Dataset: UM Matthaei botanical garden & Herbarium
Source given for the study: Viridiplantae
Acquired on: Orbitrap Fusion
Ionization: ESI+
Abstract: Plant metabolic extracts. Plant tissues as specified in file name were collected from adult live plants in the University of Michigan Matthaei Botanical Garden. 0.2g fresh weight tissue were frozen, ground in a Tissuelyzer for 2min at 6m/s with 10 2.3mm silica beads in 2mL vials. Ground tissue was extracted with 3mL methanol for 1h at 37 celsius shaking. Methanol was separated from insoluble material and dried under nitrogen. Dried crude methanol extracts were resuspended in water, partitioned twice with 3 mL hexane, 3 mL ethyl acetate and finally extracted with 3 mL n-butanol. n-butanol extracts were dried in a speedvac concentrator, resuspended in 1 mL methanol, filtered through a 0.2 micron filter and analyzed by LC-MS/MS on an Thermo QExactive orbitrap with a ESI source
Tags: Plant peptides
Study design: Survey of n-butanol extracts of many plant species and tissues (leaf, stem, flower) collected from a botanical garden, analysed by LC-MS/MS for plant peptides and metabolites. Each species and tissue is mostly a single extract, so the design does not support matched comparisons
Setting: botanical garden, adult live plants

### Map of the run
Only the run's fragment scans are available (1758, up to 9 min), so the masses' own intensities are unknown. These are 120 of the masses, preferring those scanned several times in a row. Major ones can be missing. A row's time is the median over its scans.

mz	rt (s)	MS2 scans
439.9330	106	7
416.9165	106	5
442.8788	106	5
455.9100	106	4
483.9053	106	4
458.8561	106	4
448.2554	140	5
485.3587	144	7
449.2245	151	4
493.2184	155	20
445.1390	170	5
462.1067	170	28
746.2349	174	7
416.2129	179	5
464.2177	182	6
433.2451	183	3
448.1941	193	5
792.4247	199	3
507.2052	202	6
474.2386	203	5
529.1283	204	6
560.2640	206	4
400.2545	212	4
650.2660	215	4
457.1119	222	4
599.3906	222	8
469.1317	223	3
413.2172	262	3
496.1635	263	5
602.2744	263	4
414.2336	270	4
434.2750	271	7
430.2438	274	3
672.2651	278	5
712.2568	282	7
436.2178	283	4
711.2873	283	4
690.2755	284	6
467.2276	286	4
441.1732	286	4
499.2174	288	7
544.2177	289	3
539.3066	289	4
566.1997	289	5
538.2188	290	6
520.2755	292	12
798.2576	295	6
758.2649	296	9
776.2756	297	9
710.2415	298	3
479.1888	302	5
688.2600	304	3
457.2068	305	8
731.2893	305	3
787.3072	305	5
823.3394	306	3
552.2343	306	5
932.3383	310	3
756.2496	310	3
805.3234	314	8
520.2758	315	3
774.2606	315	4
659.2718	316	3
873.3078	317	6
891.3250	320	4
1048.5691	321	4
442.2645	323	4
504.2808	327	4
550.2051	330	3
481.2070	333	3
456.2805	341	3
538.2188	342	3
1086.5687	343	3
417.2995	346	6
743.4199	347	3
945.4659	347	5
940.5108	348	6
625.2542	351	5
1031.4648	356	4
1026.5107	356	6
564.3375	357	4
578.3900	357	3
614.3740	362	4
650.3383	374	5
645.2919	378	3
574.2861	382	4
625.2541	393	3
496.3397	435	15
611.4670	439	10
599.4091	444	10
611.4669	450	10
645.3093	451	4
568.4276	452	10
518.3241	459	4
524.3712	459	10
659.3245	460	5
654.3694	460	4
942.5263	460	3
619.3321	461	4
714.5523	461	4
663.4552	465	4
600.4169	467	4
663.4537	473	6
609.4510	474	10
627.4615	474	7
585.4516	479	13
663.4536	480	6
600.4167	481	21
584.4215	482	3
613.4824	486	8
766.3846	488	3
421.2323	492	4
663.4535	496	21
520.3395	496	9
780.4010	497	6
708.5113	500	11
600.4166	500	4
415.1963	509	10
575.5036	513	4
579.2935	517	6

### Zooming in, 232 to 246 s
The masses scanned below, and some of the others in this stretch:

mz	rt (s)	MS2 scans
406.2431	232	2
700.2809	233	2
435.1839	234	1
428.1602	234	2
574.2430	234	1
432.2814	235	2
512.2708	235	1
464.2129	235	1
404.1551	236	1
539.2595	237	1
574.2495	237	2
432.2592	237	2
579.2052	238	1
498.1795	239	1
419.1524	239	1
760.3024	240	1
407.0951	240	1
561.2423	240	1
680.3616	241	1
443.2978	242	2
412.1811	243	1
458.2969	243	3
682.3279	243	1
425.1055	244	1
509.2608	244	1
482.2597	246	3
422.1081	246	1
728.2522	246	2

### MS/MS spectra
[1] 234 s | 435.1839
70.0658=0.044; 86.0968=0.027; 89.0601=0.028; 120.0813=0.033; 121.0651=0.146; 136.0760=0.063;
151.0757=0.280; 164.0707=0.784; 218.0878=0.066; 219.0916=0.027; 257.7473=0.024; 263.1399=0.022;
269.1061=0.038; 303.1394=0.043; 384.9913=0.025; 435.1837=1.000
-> The ion is C17H32NaO11+. This ion alone may not settle the call.

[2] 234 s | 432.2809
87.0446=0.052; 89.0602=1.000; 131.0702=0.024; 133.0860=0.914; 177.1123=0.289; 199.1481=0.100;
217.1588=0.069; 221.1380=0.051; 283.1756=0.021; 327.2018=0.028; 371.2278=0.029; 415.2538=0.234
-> Likely Nonaethylene glycol, OCCOCCOCCOCCOCCOCCOCCOCCOCCO (C18H38O10, [M+NH4]+).
Candidates for C18H38O10 [M+NH4]+, with the chance of each: Nonaethylene glycol, OCCOCCOCCOCCOCCOCCOCCOCCOCCO (0.88); other (0.12)
Assigned peaks: 87.0446 C4H7O2+; 89.0602 C4H9O2+; 133.0860 C6H13O3+; 177.1123 C8H17O4+; 199.1481 C15H19+; 217.1588 C15H21O+; 221.1380 C10H21O5+; 415.2538 C18H39O10+ (NH3 lost)

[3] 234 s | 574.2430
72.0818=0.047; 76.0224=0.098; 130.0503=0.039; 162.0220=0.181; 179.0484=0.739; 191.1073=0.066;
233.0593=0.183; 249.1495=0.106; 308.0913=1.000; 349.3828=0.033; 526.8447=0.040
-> C25H40N3O10S+; most likely C25H39N3O10S as [M+H]+. No structure assigned.
Assigned peaks: 72.0818 C4H10N+; 76.0224 C2H6NS+; 162.0220 C5H8NO3S+; 191.1073 C12H15O2+; 249.1495 C15H21O3+

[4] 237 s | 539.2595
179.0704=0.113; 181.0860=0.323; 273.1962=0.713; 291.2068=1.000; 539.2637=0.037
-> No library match. Tentative formulas, best first: C26H39N2O10+ 0.67. Assuming C26H39N2O10+: fragments: 291.2068 C17H27N2O2+, 273.1962 C17H25N2O+, 181.0860 C10H13O3+, 179.0704 C10H11O3+.

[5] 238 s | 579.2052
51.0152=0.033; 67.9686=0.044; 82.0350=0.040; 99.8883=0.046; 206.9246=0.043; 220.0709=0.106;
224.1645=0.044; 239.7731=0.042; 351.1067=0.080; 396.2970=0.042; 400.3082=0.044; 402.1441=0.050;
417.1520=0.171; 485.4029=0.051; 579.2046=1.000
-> Tentative composition C26H36NaO13+.

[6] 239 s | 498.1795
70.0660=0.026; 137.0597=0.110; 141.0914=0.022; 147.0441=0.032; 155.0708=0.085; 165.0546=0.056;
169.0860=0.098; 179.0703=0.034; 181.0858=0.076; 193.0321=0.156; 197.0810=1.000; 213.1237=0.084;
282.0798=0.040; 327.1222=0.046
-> Tentative composition C23H32NO9S+. This ion alone may not settle the call.
Assigned peaks: 137.0597 C8H9O2+; 155.0708 C8H11O3+; 165.0546 C9H9O3+; 169.0860 C9H13O3+; 181.0858 C10H13O3+; 193.0321 C10H9O2S+; 197.0810 C10H13O4+; 327.1222 C19H19O5+

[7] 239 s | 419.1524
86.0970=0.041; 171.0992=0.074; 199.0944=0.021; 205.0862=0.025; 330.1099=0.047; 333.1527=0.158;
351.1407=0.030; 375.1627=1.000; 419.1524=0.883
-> C16H28NaO11+; most likely C16H28O11 as [M+Na]+. No structure assigned.
Assigned peaks: 171.0992 C7H16NaO3+; 333.1527 C13H26NaO8+ (C3H2O3 lost); 375.1627 C15H28NaO9+ (CO2 lost); 419.1524 precursor

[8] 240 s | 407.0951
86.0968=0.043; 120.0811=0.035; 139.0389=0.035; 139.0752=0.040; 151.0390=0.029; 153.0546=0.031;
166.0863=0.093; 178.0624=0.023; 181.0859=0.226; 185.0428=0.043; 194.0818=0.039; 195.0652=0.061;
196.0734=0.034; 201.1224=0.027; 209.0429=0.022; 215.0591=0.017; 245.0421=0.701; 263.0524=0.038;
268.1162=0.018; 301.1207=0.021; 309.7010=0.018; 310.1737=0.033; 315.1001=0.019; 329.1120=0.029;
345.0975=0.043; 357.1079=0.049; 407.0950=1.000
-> C17H20NaO10+; most likely C17H20O10 as [M+Na]+. No structure assigned.
Assigned peaks: 139.0389 C7H7O3+; 139.0752 C8H11O2+; 151.0390 C8H7O3+; 153.0546 C8H9O3+; 181.0859 C10H13O3+; 185.0428 C6H10NaO5+; 195.0652 C10H11O4+; 245.0421 C11H10NaO5+; 263.0524 C11H12NaO6+; 407.0950 precursor

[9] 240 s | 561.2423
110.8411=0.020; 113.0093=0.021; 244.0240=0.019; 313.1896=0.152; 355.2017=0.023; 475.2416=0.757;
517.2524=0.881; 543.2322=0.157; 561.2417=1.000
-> Tentative composition C28H37N2O10+. A better scan would help confirm this.

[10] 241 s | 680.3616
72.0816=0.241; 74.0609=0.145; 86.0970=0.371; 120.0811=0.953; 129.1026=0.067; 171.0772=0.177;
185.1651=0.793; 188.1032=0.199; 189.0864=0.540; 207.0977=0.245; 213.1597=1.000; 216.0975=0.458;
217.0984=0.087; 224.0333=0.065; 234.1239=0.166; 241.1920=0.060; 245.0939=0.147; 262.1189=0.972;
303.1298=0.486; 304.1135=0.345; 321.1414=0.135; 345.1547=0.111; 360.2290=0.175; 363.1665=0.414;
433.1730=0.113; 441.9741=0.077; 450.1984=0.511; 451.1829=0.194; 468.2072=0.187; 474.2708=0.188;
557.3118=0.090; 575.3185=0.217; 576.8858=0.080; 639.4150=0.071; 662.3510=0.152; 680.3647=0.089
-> C31H50N7O10+; most likely C31H49N7O10 as [M+H]+. No structure assigned. Class: Carboxylic acids and derivatives.
Assigned peaks: 72.0816 C4H10N+; 74.0609 C3H8NO+; 86.0970 C5H12N+; 120.0811 C8H10N+; 129.1026 C6H13N2O+; 171.0772 C7H11N2O3+; 185.1651 C10H21N2O+; 188.1032 C7H14N3O3+; 189.0864 C7H13N2O4+; 207.0977 C7H15N2O5+; 213.1597 C11H21N2O2+; 216.0975 C8H14N3O4+; 234.1239 C12H16N3O2+; 241.1920 C13H25N2O2+; 262.1189 C13H16N3O3+; 304.1135 C11H18N3O7+; 321.1414 C11H21N4O7+; 345.1547 C16H25O8+; 360.2290 C20H30N3O3+; 433.1730 C20H25N4O7+; 450.1984 C20H28N5O7+; 451.1829 C20H27N4O8+; 575.3185 C28H43N6O7+; 662.3510 C31H48N7O9+ (H2O lost); 680.3647 precursor

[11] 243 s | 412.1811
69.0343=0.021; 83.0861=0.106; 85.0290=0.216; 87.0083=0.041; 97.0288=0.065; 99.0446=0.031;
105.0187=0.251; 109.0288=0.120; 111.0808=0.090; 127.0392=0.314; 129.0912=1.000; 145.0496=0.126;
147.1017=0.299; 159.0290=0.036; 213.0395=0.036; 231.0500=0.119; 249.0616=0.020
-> C16H30NO11+; most likely C16H26O11 as [M+NH4]+. No structure assigned.
Assigned peaks: 83.0861 C6H11+; 85.0290 C4H5O2+; 87.0083 C3H3O3+; 97.0288 C5H5O2+; 105.0187 C3H5O4+; 109.0288 C6H5O2+; 111.0808 C7H11O+; 127.0392 C6H7O3+; 129.0912 C7H13O2+; 145.0496 C6H9O4+; 147.1017 C7H15O3+

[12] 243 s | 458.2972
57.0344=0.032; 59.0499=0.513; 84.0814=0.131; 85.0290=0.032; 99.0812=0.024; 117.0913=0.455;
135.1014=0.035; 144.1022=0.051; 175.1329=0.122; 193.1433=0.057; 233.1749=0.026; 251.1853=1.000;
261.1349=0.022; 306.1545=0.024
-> The ion is C21H40N5O6+. A better scan would help confirm this.
Assigned peaks: 59.0499 C3H7O+; 84.0814 C5H10N+; 117.0913 C6H13O2+; 144.1022 C7H14NO2+; 175.1329 C9H19O3+; 193.1433 C9H21O4+; 251.1853 C12H27O5+

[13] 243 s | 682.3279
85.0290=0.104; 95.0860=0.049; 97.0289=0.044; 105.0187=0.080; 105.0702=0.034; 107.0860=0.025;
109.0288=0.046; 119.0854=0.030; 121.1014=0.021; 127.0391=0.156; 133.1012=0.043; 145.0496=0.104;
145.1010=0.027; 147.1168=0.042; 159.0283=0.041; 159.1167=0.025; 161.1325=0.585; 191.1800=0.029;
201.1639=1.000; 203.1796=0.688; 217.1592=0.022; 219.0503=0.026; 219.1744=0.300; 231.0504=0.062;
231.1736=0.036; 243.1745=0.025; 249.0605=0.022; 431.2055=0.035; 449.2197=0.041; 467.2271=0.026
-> C30H52NO16+; most likely C30H48O16 as [M+NH4]+. No structure assigned.
Assigned peaks: 85.0290 C4H5O2+; 95.0860 C7H11+; 97.0289 C5H5O2+; 105.0187 C3H5O4+; 109.0288 C6H5O2+; 127.0391 C6H7O3+; 133.1012 C10H13+; 145.0496 C6H9O4+; 147.1168 C11H15+; 159.0283 C6H7O5+; 161.1325 C12H17+; 201.1639 C15H21+; 203.1796 C15H23+; 219.1744 C15H23O+; 231.0504 C9H11O7+

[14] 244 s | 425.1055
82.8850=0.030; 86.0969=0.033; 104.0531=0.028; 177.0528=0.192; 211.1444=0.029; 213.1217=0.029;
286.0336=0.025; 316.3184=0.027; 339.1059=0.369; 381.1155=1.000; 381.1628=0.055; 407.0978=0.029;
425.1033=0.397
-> C17H22NaO11+; most likely C17H22O11 as [M+Na]+. No structure assigned.
Candidates for C17H22O11 [M+Na]+, with the chance of each: O=C(O)CC(=O)OCC1OC(Oc2ccc(CCO)cc2O)C(O)C(O)C1O (in silico) (0.11); O=C(O)CC(=O)OCC1OC(Oc2cc(CCO)ccc2O)C(O)C(O)C1O (in silico) (0.03); other (0.86)
Assigned peaks: 177.0528 C8H10NaO3+; 339.1059 C14H20NaO8+ (C3H2O3 lost); 381.1155 C16H22NaO9+ (CO2 lost); 425.1033 precursor

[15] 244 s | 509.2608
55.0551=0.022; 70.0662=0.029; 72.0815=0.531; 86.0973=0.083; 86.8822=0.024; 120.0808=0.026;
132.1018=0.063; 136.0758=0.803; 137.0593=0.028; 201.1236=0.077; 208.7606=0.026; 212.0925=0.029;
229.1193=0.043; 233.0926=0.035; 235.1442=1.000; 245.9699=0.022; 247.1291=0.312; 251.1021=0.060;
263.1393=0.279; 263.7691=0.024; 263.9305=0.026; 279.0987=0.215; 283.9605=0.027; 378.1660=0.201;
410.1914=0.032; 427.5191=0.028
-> C24H37N4O8+; most likely C24H36N4O8 as [M+H]+. No structure assigned. Class: Polypeptides.
Candidates for C24H36N4O8 [M+H]+, with the chance of each: CC(C)CC(NC(=O)C(CC(=O)O)NC(=O)C(Cc1ccc(O)cc1)NC(=O)C(N)C(C)C)C(=O)O (in silico) (0.13); CCC(C)C(NC(=O)C(CC(=O)O)NC(=O)C(Cc1ccc(O)cc1)NC(=O)C(N)C(C)C)C(=O)O (in silico) (0.03); other (0.84)
Assigned peaks: 72.0815 C4H10N+; 86.0973 C5H12N+; 132.1018 C6H14NO2+; 136.0758 C8H10NO+; 201.1236 C9H17N2O3+; 229.1193 C10H17N2O4+; 235.1442 C13H19N2O2+; 247.1291 C10H19N2O5+; 251.1021 C12H15N2O4+; 263.1393 C14H19N2O3+; 279.0987 C13H15N2O5+; 378.1660 C18H24N3O6+

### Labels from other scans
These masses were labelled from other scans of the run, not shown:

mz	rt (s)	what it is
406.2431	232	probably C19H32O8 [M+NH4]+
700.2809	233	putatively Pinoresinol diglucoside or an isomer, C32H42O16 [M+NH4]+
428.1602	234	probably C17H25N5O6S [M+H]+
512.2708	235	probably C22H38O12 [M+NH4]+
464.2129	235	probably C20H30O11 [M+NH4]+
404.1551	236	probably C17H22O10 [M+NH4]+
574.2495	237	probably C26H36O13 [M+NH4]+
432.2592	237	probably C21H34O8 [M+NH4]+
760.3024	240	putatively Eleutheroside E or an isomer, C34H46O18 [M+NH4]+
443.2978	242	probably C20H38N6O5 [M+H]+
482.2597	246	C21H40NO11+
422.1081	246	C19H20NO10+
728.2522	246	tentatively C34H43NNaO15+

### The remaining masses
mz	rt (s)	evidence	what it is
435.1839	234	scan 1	probably C17H32NaO11+
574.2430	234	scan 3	probably C25H39N3O10S [M+H]+
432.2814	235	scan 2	likely Nonaethylene glycol, C18H38O10 [M+NH4]+, usually a lab contaminant
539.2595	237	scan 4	no label
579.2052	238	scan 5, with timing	probably [M+Na]+ of the molecule that gives 574.2495 (C26H36O13)
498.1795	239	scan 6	tentatively C23H32NO9S+
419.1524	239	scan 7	probably C16H28O11 [M+Na]+
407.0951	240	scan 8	probably C17H20O10 [M+Na]+
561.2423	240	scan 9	tentatively C28H37N2O10+
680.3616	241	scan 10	probably C31H49N7O10 [M+H]+
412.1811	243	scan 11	probably C16H26O11 [M+NH4]+
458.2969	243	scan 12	probably C21H40N5O6+
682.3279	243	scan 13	probably C30H48O16 [M+NH4]+
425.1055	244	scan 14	probably C17H22O11 [M+Na]+
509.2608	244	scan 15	probably C24H36N4O8 [M+H]+

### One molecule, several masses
- At 237 s, 2 masses probably come from one molecule, C26H36O13: 574.2495 [M+NH4]+ and 579.2052 [M+Na]+.